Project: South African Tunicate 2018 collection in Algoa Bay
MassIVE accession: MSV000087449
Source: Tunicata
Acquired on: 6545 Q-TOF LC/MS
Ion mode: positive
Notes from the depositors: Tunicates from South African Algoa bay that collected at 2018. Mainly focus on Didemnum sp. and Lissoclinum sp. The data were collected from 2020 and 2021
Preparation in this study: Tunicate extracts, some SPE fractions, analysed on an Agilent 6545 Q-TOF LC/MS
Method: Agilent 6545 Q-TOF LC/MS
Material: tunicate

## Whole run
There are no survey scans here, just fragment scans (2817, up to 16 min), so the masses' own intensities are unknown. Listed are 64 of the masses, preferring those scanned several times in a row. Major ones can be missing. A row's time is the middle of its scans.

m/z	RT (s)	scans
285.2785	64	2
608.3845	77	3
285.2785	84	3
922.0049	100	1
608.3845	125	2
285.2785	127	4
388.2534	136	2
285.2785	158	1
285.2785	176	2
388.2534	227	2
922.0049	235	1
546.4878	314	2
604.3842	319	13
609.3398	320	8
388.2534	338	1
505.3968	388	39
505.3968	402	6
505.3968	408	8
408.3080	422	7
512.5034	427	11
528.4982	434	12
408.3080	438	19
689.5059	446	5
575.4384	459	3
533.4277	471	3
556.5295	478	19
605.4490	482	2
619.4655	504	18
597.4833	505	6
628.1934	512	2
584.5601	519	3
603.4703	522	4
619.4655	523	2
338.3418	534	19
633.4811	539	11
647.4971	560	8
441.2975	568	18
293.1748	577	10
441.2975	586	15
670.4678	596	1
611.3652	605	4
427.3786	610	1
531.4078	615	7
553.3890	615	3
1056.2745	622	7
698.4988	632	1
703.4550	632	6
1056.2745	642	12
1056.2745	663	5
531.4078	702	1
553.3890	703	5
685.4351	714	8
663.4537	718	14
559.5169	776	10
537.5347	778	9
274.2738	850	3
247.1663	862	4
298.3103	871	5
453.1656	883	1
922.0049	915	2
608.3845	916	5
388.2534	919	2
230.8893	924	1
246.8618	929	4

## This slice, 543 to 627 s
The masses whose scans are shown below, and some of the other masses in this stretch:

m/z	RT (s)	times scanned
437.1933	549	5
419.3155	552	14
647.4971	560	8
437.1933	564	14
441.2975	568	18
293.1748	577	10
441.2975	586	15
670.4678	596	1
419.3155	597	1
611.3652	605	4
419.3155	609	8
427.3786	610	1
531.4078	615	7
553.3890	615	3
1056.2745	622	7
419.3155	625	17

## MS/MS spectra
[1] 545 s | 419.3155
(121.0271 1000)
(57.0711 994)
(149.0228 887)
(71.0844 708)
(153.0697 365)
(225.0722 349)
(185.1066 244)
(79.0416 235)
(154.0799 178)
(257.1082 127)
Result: Ion formula C26H43O4+; adduct and structure open. A better scan would help confirm this.

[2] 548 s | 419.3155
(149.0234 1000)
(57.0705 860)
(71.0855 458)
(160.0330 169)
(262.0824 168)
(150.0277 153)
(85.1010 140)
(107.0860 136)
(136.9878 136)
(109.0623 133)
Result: Tentatively Diisononyl phthalate, CC(C)CCCCCCOC(=O)c1ccccc1C(=O)OCCCCCCC(C)C or a related isomer (C26H42O4, [M+H]+). (p = 0.65). Class: Benzene and substituted derivatives. A better scan would help confirm this.
Peak formulas, by exact mass: m/z 57.0705 C4H9+ | m/z 71.0855 C5H11+ | m/z 85.1010 C6H13+ | m/z 107.0860 C8H11+ | m/z 149.0234 C8H5O3+
Candidates for C26H42O4 [M+H]+, with the chance of each: Diisononyl phthalate, CC(C)CCCCCCOC(=O)c1ccccc1C(=O)OCCCCCCC(C)C (34%) | Bis(3,5,5-trimethylhexyl) phthalate, CC(CCOC(=O)c1ccccc1C(=O)OCCC(C)CC(C)(C)C)CC(C)(C)C (8%) | CC(C)CCCCCCCOC(=O)c1ccccc1C(=O)OCCCCCC(C)C (6%) | Dinonyl phthalate, CCCCCCCCCOC(=O)c1ccccc1C(=O)OCCCCCCCCC (3%) | bis(2,6-dimethylheptyl) benzene-1,2-dicarboxylate, CC(C)CCCC(C)COC(=O)c1ccccc1C(=O)OCC(C)CCCC(C)C (3%) | other (46%)

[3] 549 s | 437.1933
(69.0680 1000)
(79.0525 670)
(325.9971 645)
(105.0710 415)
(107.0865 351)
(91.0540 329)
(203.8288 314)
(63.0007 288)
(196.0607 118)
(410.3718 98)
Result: Ion formula probably C24H30NaO6+. A better scan would help confirm this. Much of the strong signal is not assigned to this ion.

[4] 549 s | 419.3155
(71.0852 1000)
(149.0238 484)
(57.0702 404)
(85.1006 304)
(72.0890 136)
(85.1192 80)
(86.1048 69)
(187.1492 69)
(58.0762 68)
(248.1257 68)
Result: Ion C26H43O4+, likely [M+H]+ of C26H42O4; structure open. (p = 0.76). Class: Benzene and substituted derivatives. A better scan would help confirm this.
Peak formulas, by exact mass: m/z 57.0702 C4H9+ | m/z 71.0852 C5H11+ | m/z 85.1006 C6H13+ | m/z 149.0238 C8H5O3+
Candidates for C26H42O4 [M+H]+, with the chance of each: Diisononyl phthalate, CC(C)CCCCCCOC(=O)c1ccccc1C(=O)OCCCCCCC(C)C (27%) | Octyl decyl phthalate, CCCCCCCCCCOC(=O)c1ccccc1C(=O)OCCCCCCCC (4%) | other (69%)

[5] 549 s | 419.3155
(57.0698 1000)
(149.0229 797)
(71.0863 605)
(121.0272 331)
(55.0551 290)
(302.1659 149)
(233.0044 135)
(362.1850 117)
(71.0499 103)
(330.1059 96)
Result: Tentatively Diisononyl phthalate, CC(C)CCCCCCOC(=O)c1ccccc1C(=O)OCCCCCCC(C)C or a related isomer (C26H42O4, [M+H]+). (p = 0.65). Class: Benzene and substituted derivatives. A better scan would help confirm this.
Peak formulas, by exact mass: m/z 55.0551 C4H7+ | m/z 57.0698 C4H9+ | m/z 71.0499 C4H7O+ | m/z 71.0863 C5H11+ | m/z 149.0229 C8H5O3+
Candidates for C26H42O4 [M+H]+, with the chance of each: Diisononyl phthalate, CC(C)CCCCCCOC(=O)c1ccccc1C(=O)OCCCCCCC(C)C (34%) | Bis(3,5,5-trimethylhexyl) phthalate, CC(CCOC(=O)c1ccccc1C(=O)OCCC(C)CC(C)(C)C)CC(C)(C)C (8%) | CC(C)CCCCCCCOC(=O)c1ccccc1C(=O)OCCCCCC(C)C (6%) | Dinonyl phthalate, CCCCCCCCCOC(=O)c1ccccc1C(=O)OCCCCCCCCC (3%) | bis(2,6-dimethylheptyl) benzene-1,2-dicarboxylate, CC(C)CCCC(C)COC(=O)c1ccccc1C(=O)OCC(C)CCCC(C)C (3%) | other (46%)

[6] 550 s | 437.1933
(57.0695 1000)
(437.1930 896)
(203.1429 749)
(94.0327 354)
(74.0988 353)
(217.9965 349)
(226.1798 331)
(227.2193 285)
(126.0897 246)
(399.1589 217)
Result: Ion formula probably C24H30NaO6+. A better scan would help confirm this.

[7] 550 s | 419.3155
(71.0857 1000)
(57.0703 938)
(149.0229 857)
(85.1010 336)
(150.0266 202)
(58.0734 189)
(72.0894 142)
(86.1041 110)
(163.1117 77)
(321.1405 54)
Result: Candidate ion formulas, none certain: C26H43O4+, score 0.79. If right, neutral C26H42O4, [M+H]+. Assuming C26H43O4+: fragments: 163.1117 C11H15O+, 149.0229 C8H5O3+, 85.1010 C6H13+, 71.0857 C5H11+, 57.0703 C4H9+. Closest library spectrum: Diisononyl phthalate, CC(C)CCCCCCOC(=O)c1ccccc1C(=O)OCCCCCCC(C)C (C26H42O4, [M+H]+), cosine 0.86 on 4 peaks; too weak to name it.

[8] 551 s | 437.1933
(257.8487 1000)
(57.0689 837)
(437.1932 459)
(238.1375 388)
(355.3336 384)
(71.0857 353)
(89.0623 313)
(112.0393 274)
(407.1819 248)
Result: Ion formula probably C24H30NaO6+. A better scan would help confirm this.

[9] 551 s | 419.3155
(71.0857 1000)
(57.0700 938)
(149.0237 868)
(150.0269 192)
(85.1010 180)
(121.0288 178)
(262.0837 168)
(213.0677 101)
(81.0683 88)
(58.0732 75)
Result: Diisononyl phthalate, C26H42O4, [M+H]+, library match (level 2). SMILES CC(C)CCCCCCOC(=O)c1ccccc1C(=O)OCCCCCCC(C)C Ambiguous: Maxacalcitol (C=C1C(=CC=C2CCCC3(C)C2CCC3C(C)OCCC(C)(C)O)CC(O)CC1O) fits too. Class: Benzene and substituted derivatives.
Peak formulas, by exact mass: m/z 57.0700 C4H9+ | m/z 71.0857 C5H11+ | m/z 85.1010 C6H13+ | m/z 121.0288 C7H5O2+ | m/z 149.0237 C8H5O3+

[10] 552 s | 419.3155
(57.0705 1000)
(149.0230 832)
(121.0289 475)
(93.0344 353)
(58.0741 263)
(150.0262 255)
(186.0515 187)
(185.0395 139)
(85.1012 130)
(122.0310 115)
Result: Ion C26H43O4+, likely [M+H]+ of C26H42O4; structure open. (p = 0.82). Class: Benzene and substituted derivatives. A better scan would help confirm this.
Peak formulas, by exact mass: m/z 57.0705 C4H9+ | m/z 85.1012 C6H13+ | m/z 93.0344 C6H5O+ | m/z 121.0289 C7H5O2+ | m/z 149.0230 C8H5O3+
Candidates for C26H42O4 [M+H]+, with the chance of each: Diisononyl phthalate, CC(C)CCCCCCOC(=O)c1ccccc1C(=O)OCCCCCCC(C)C (10%) | Octyl decyl phthalate, CCCCCCCCCCOC(=O)c1ccccc1C(=O)OCCCCCCCC (7%) | Dinonyl phthalate, CCCCCCCCCOC(=O)c1ccccc1C(=O)OCCCCCCCCC (5%) | 2-(16-methylheptadecoxycarbonyl)benzoic acid, CC(C)CCCCCCCCCCCCCCCOC(=O)c1ccccc1C(=O)O (4%) | other (74%)

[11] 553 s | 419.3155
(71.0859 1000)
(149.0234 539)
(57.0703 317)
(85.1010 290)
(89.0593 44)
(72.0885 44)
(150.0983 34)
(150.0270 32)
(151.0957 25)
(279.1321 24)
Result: Precursor ion composition C26H43O4+; no structure assigned.
Peak formulas, by exact mass: m/z 57.0703 C4H9+ | m/z 71.0859 C5H11+ | m/z 85.1010 C6H13+ | m/z 149.0234 C8H5O3+

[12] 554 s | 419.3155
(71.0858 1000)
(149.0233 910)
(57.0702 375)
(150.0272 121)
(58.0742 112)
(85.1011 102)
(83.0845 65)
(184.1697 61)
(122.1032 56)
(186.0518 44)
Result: C26H42O4, [M+H]+: Diisononyl phthalate or an isomer (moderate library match). CC(C)CCCCCCOC(=O)c1ccccc1C(=O)OCCCCCCC(C)C. Compound class: Benzenoids > Benzene and substituted derivatives.
Peak formulas, by exact mass: m/z 57.0702 C4H9+ | m/z 71.0858 C5H11+ | m/z 85.1011 C6H13+ | m/z 149.0233 C8H5O3+

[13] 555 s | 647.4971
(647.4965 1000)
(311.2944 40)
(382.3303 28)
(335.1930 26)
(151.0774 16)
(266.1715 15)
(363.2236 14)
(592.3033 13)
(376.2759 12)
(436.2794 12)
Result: Ion C36H68N2NaO6+, likely [M+Na]+ of C36H68N2O6; structure open. A better scan would help confirm this. (p = 0.73).
Peak formulas, by exact mass: m/z 266.1715 C13H25NNaO3+ | m/z 311.2944 C20H39O2+ | m/z 335.1930 C16H28N2NaO4+ | m/z 363.2236 C18H32N2NaO4+ | m/z 647.4965 C36H68N2NaO6+ (precursor)

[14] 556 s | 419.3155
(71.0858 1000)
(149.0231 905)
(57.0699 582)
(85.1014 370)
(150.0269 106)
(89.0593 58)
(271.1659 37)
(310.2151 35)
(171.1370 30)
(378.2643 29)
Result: Precursor ion composition C26H43O4+; no structure assigned.
Peak formulas, by exact mass: m/z 57.0699 C4H9+ | m/z 71.0858 C5H11+ | m/z 85.1014 C6H13+ | m/z 149.0231 C8H5O3+

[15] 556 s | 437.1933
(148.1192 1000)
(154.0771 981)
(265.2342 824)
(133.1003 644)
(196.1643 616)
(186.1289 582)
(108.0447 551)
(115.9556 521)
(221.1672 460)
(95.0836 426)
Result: Ion formula probably C24H30NaO6+. A better scan would help confirm this. Much of the strong signal is not assigned to this ion.

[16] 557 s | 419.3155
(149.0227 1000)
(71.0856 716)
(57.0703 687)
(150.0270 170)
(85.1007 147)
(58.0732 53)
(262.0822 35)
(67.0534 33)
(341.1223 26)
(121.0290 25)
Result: Putatively Diisononyl phthalate (C26H42O4, [M+H]+): CC(C)CCCCCCOC(=O)c1ccccc1C(=O)OCCCCCCC(C)C The spectrum does not separate it from Maxacalcitol (C=C1C(=CC=C2CCCC3(C)C2CCC3C(C)OCCC(C)(C)O)CC(O)CC1O). (Benzenoids > Benzene and substituted derivatives).
Peak formulas, by exact mass: m/z 57.0703 C4H9+ | m/z 71.0856 C5H11+ | m/z 85.1007 C6H13+ | m/z 121.0290 C7H5O2+ | m/z 149.0227 C8H5O3+

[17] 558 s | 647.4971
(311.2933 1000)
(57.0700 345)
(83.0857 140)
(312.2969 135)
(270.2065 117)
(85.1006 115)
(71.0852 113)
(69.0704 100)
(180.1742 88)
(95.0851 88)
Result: Ion C36H68N2NaO6+, likely [M+Na]+ of C36H68N2O6; structure open. A better scan would help confirm this. (p = 0.73).
Peak formulas, by exact mass: m/z 57.0700 C4H9+ | m/z 69.0704 C5H9+ | m/z 71.0852 C5H11+ | m/z 83.0857 C6H11+ | m/z 85.1006 C6H13+ | m/z 95.0851 C7H11+ | m/z 180.1742 C12H22N+ | m/z 270.2065 C15H28NO3+ | m/z 311.2933 C20H39O2+

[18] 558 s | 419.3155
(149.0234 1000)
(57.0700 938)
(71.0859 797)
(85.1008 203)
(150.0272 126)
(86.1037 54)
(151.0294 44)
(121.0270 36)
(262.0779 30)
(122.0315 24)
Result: Putatively Diisononyl phthalate (C26H42O4, [M+H]+): CC(C)CCCCCCOC(=O)c1ccccc1C(=O)OCCCCCCC(C)C Regioisomers cannot be ruled out by MS2. Class: Benzenoids > Benzene and substituted derivatives.
Peak formulas, by exact mass: m/z 57.0700 C4H9+ | m/z 71.0859 C5H11+ | m/z 85.1008 C6H13+ | m/z 149.0234 C8H5O3+

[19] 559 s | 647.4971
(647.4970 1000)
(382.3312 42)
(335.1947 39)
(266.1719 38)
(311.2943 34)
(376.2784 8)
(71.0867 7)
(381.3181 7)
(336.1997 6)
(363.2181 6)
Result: Ion C36H68N2NaO6+, likely [M+Na]+ of C36H68N2O6; structure open. A better scan would help confirm this. (p = 0.73).
Peak formulas, by exact mass: m/z 266.1719 C13H25NNaO3+ | m/z 311.2943 C20H39O2+ | m/z 382.3312 C23H44NO3+ | m/z 647.4970 C36H68N2NaO6+ (precursor)

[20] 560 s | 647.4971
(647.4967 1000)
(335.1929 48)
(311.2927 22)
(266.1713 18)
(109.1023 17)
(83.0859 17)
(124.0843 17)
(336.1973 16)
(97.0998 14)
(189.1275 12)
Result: Ion C36H68N2NaO6+, likely [M+Na]+ of C36H68N2O6; structure open. A better scan would help confirm this. (p = 0.73).
Peak formulas, by exact mass: m/z 83.0859 C6H11+ | m/z 189.1275 C13H17O+ | m/z 266.1713 C13H25NNaO3+ | m/z 311.2927 C20H39O2+ | m/z 335.1929 C16H28N2NaO4+ | m/z 647.4967 C36H68N2NaO6+ (precursor)

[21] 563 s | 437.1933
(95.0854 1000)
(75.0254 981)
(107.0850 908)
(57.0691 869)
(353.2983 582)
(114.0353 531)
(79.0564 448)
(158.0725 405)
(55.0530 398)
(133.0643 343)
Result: Ion formula C24H30NaO6+; adduct and structure open. Another ion of the same compound would help confirm this. (p = 0.96).
Peak formulas, by exact mass: m/z 57.0691 C4H9+ | m/z 95.0854 C7H11+ | m/z 107.0850 C8H11+ | m/z 133.0643 C9H9O+ | m/z 158.0725 C11H10O+•

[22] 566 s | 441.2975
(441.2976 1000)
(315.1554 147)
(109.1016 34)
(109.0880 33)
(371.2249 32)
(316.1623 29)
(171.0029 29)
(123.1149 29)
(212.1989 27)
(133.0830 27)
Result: Tentatively Diisononyl phthalate, CC(C)CCCCCCOC(=O)c1ccccc1C(=O)OCCCCCCC(C)C or a related isomer (C26H42O4, [M+Na]+).

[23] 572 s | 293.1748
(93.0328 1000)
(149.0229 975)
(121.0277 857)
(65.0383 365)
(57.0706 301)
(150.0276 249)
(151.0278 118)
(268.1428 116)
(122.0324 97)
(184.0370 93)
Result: Ion C17H25O4+, likely [M+H]+ of C17H24O4; structure open. (p = 0.97). Class: Benzene and substituted derivatives.
Peak formulas, by exact mass: m/z 57.0706 C4H9+ | m/z 65.0383 C5H5+ | m/z 93.0328 C6H5O+ | m/z 121.0277 C7H5O2+ | m/z 149.0229 C8H5O3+
Candidates for C17H24O4 [M+H]+, with the chance of each: monoisononyl phthalate, CC(C)CCCCCCOC(=O)c1ccccc1C(=O)O (12%) | 2-nonoxycarbonylbenzoic acid, CCCCCCCCCOC(=O)c1ccccc1C(=O)O (8%) | other (80%)

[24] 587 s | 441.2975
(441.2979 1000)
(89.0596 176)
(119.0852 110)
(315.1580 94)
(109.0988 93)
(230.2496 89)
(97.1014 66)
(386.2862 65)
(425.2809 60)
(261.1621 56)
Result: Ion formula probably C26H42NaO4+. A better scan would help confirm this.

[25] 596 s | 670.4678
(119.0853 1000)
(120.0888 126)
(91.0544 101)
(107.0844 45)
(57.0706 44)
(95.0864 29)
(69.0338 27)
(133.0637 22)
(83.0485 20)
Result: Ion formula probably C40H64NO7+. A better scan would help confirm this. (p = 0.74).
Peak formulas, by exact mass: m/z 57.0706 C4H9+ | m/z 91.0544 C7H7+ | m/z 119.0853 C9H11+

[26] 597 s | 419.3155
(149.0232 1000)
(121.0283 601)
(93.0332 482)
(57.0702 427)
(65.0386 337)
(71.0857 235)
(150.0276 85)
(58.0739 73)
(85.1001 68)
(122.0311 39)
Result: Level 2: Diisononyl phthalate | C26H42O4 | [M+H]+ | CC(C)CCCCCCOC(=O)c1ccccc1C(=O)OCCCCCCC(C)C No standard was run, so an isomer is possible. Belongs to Benzenoids > Benzene and substituted derivatives.
Peak formulas, by exact mass: m/z 57.0702 C4H9+ | m/z 65.0386 C5H5+ | m/z 71.0857 C5H11+ | m/z 93.0332 C6H5O+ | m/z 121.0283 C7H5O2+ | m/z 149.0232 C8H5O3+

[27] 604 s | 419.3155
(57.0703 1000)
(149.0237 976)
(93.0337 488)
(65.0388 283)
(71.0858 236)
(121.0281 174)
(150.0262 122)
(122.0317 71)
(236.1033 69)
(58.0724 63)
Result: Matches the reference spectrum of Diisononyl phthalate. Formula C26H42O4, ion [M+H]+, structure CC(C)CCCCCCOC(=O)c1ccccc1C(=O)OCCCCCCC(C)C. Isomers are not excluded. (Benzenoids > Benzene and substituted derivatives).
Peak formulas, by exact mass: m/z 57.0703 C4H9+ | m/z 65.0388 C5H5+ | m/z 71.0858 C5H11+ | m/z 93.0337 C6H5O+ | m/z 121.0281 C7H5O2+ | m/z 149.0237 C8H5O3+

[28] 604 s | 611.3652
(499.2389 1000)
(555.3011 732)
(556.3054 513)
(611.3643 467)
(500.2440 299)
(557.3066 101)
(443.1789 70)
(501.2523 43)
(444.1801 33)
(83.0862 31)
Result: Ion C40H52O3P+, likely [M+H]+ of C40H51O3P; structure open. (p = 0.87). Class: Benzene and substituted derivatives. A better scan would help confirm this.
Peak formulas, by exact mass: m/z 443.1789 C28H28O3P+ | m/z 499.2389 C32H36O3P+ | m/z 501.2523 C32H38O3P+ | m/z 555.3011 C36H44O3P+ | m/z 611.3643 C40H52O3P+ (precursor)

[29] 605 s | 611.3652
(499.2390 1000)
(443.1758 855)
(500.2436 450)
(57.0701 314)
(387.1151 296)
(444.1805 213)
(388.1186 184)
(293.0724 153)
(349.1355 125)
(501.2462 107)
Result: Ion C40H52O3P+, likely [M+H]+ of C40H51O3P; structure open. (p = 0.92). Class: Benzene and substituted derivatives.
Peak formulas, by exact mass: m/z 57.0701 C4H9+ | m/z 387.1151 C24H20O3P+ | m/z 443.1758 C28H28O3P+ | m/z 499.2390 C32H36O3P+

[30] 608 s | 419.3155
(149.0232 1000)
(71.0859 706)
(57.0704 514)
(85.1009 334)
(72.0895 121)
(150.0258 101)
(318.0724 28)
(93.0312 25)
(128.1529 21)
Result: Candidate ion formulas, none certain: C26H43O4+, score 0.87. If right, neutral C26H42O4, [M+H]+. Assuming C26H43O4+: fragments: 149.0232 C8H5O3+, 85.1009 C6H13+, 71.0859 C5H11+, 57.0704 C4H9+. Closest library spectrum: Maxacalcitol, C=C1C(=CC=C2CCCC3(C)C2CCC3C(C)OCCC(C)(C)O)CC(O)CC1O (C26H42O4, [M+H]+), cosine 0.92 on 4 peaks; too weak to name it.

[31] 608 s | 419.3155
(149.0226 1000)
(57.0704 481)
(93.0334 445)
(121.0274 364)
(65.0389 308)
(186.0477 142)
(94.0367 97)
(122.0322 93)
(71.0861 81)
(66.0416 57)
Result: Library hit: Diisononyl phthalate; C26H42O4; [M+H]+; CC(C)CCCCCCOC(=O)c1ccccc1C(=O)OCCCCCCC(C)C. Stereochemistry is not determined. Belongs to Benzenoids / Benzene and substituted derivatives.
Peak formulas, by exact mass: m/z 57.0704 C4H9+ | m/z 65.0389 C5H5+ | m/z 71.0861 C5H11+ | m/z 93.0334 C6H5O+ | m/z 121.0274 C7H5O2+ | m/z 149.0226 C8H5O3+

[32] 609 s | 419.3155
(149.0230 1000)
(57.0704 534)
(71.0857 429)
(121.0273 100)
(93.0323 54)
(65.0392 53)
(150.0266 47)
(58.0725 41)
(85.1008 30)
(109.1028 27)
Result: Level 2: Diisononyl phthalate | C26H42O4 | [M+H]+ | CC(C)CCCCCCOC(=O)c1ccccc1C(=O)OCCCCCCC(C)C No standard was run, so an isomer is possible. Belongs to Benzene and substituted derivatives.
Peak formulas, by exact mass: m/z 57.0704 C4H9+ | m/z 65.0392 C5H5+ | m/z 71.0857 C5H11+ | m/z 85.1008 C6H13+ | m/z 149.0230 C8H5O3+

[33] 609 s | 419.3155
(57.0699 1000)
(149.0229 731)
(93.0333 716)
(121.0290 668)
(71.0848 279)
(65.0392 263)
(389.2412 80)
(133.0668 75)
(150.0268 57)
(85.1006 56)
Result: Neutral formula C26H42O4 ([M+H]+); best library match Diisononyl phthalate, SMILES CC(C)CCCCCCOC(=O)c1ccccc1C(=O)OCCCCCCC(C)C. A positional isomer or stereoisomer could give the same spectrum. Compound class: Benzenoids > Benzene and substituted derivatives.
Peak formulas, by exact mass: m/z 57.0699 C4H9+ | m/z 65.0392 C5H5+ | m/z 71.0848 C5H11+ | m/z 93.0333 C6H5O+ | m/z 121.0290 C7H5O2+ | m/z 149.0229 C8H5O3+

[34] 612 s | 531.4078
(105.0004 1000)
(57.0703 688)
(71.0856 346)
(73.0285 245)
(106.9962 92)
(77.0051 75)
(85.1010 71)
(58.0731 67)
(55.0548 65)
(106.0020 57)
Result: [M+H]+ of C30H58O5S; probably CCCCCCCCCCCCOC(=O)CCSCCC(=O)OCCCCCCC(O)CCCCC or a near isomer. (p = 0.84). Class: Carboxylic acids and derivatives.
Peak formulas, by exact mass: m/z 55.0548 C4H7+ | m/z 57.0703 C4H9+ | m/z 71.0856 C5H11+ | m/z 73.0285 C3H5O2+ | m/z 77.0051 C2H5OS+ | m/z 85.1010 C6H13+ | m/z 105.0004 C3H5O2S+

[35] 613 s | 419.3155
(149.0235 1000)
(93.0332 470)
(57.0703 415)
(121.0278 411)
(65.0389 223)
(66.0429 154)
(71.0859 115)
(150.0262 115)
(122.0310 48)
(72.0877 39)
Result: [M+H]+ of Diisononyl phthalate (C26H42O4); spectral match. C(=O)(OCCCCCCC(C)C)c1ccccc1C(=O)OCCCCCCC(C)C No standard was run, so an isomer is possible. (Benzenoids / Benzene and substituted derivatives).
Peak formulas, by exact mass: m/z 57.0703 C4H9+ | m/z 65.0389 C5H5+ | m/z 71.0859 C5H11+ | m/z 93.0332 C6H5O+ | m/z 121.0278 C7H5O2+ | m/z 149.0235 C8H5O3+

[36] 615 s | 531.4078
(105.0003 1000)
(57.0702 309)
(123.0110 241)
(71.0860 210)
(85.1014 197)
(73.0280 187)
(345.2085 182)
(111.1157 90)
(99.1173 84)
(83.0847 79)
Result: [M+H]+ of C30H58O5S; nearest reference CCCCCCCCCCCCOC(=O)CCSCCC(=O)OCCCCCCC(O)CCCCC, or a close isomer. Chain, branch and double-bond positions are not determined. (Carboxylic acids and derivatives).
Peak formulas, by exact mass: m/z 71.0860 C5H11+ | m/z 73.0280 C3H5O2+ | m/z 83.0847 C6H11+ | m/z 85.1014 C6H13+ | m/z 99.1173 C7H15+ | m/z 105.0003 C3H5O2S+ | m/z 123.0110 C3H7O3S+ | m/z 345.2085 C18H33O4S+

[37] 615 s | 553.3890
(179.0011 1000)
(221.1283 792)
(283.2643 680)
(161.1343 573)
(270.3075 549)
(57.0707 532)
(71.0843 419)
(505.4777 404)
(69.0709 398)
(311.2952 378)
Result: Elutes with scan 34, and the two masses fit one molecule, C30H58O5S, as [M+H]+ there and [M+Na]+ here. The ion is then C30H58NaO5S+.

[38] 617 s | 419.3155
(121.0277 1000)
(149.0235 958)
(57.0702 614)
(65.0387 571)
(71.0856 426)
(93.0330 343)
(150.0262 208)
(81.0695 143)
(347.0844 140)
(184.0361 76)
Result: C26H42O4, seen as [M+H]+. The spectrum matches Diisononyl phthalate, CC(C)CCCCCCOC(=O)c1ccccc1C(=O)OCCCCCCC(C)C (MSI level 2). Regioisomers cannot be ruled out by MS2. Belongs to Benzenoids / Benzene and substituted derivatives.
Peak formulas, by exact mass: m/z 57.0702 C4H9+ | m/z 65.0387 C5H5+ | m/z 71.0856 C5H11+ | m/z 93.0330 C6H5O+ | m/z 121.0277 C7H5O2+ | m/z 149.0235 C8H5O3+

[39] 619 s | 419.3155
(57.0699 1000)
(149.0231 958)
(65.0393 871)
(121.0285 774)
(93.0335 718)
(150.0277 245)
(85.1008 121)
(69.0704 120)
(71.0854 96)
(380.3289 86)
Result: Diisononyl phthalate, C26H42O4, [M+H]+, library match (level 2). SMILES CC(C)CCCCCCOC(=O)c1ccccc1C(=O)OCCCCCCC(C)C A positional isomer or stereoisomer could give the same spectrum. Belongs to Benzene and substituted derivatives.
Peak formulas, by exact mass: m/z 57.0699 C4H9+ | m/z 65.0393 C5H5+ | m/z 85.1008 C6H13+ | m/z 93.0335 C6H5O+ | m/z 121.0285 C7H5O2+ | m/z 149.0231 C8H5O3+

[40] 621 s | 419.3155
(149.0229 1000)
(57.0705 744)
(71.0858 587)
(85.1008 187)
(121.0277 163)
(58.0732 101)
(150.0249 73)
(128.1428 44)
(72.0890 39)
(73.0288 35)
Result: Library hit: Diisononyl phthalate; C26H42O4; [M+H]+; CC(C)CCCCCCOC(=O)c1ccccc1C(=O)OCCCCCCC(C)C. Could also be Maxacalcitol (C=C1C(=CC=C2CCCC3(C)C2CCC3C(C)OCCC(C)(C)O)CC(O)CC1O). Compound class: Benzenoids > Benzene and substituted derivatives.
Peak formulas, by exact mass: m/z 57.0705 C4H9+ | m/z 71.0858 C5H11+ | m/z 85.1008 C6H13+ | m/z 121.0277 C7H5O2+ | m/z 149.0229 C8H5O3+

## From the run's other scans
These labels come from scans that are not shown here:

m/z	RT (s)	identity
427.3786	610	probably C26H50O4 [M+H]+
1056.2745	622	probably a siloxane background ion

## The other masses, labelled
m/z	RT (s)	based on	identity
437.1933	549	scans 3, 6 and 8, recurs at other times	tentatively C24H30NaO6+ (the spectrum may be mixed) (perhaps background, or a peak's tail)
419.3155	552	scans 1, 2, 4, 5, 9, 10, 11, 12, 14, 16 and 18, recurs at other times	putatively Diisononyl phthalate or an isomer, C26H42O4 [M+H]+, usually a lab contaminant (perhaps background, or a peak's tail)
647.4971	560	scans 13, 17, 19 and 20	probably C36H68N2O6 [M+Na]+
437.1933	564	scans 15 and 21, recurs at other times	tentatively C24H30NaO6+ (the spectrum may be mixed) (perhaps background, or a peak's tail)
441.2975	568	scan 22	tentatively Diisononyl phthalate or an isomer, C26H42O4 [M+Na]+, usually a lab contaminant
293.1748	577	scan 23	probably C17H24O4 [M+H]+
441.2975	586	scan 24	tentatively C26H42NaO4+
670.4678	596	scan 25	tentatively C40H64NO7+
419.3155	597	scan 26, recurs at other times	putatively Diisononyl phthalate or an isomer, C26H42O4 [M+H]+, usually a lab contaminant (perhaps background, or a peak's tail)
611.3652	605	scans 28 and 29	probably C40H51O3P [M+H]+
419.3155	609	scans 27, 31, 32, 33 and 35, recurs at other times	putatively Diisononyl phthalate or an isomer, C26H42O4 [M+H]+, usually a lab contaminant (perhaps background, or a peak's tail)
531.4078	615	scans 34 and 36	likely CCCCCCCCCCCCOC(=O)CCSCCC(=O)OCCCCCCC(O)CCCCC or an isomer, C30H58O5S [M+H]+, usually a lab contaminant
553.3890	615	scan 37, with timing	probably [M+Na]+ of the molecule that gives 531.4078 (likely CCCCCCCCCCCCOC(=O)CCSCCC(=O)OCCCCCCC(O)CCCCC or an isomer), usually a lab contaminant
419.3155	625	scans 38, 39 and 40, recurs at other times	putatively Diisononyl phthalate or an isomer, C26H42O4 [M+H]+, usually a lab contaminant (perhaps background, or a peak's tail)

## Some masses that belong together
- At 615 s, 2 masses probably come from one molecule, likely CCCCCCCCCCCCOC(=O)CCSCCC(=O)OCCCCCCC(O)CCCCC or an isomer (C30H58O5S), usually a lab contaminant: 531.4078 [M+H]+ and 553.3890 [M+Na]+.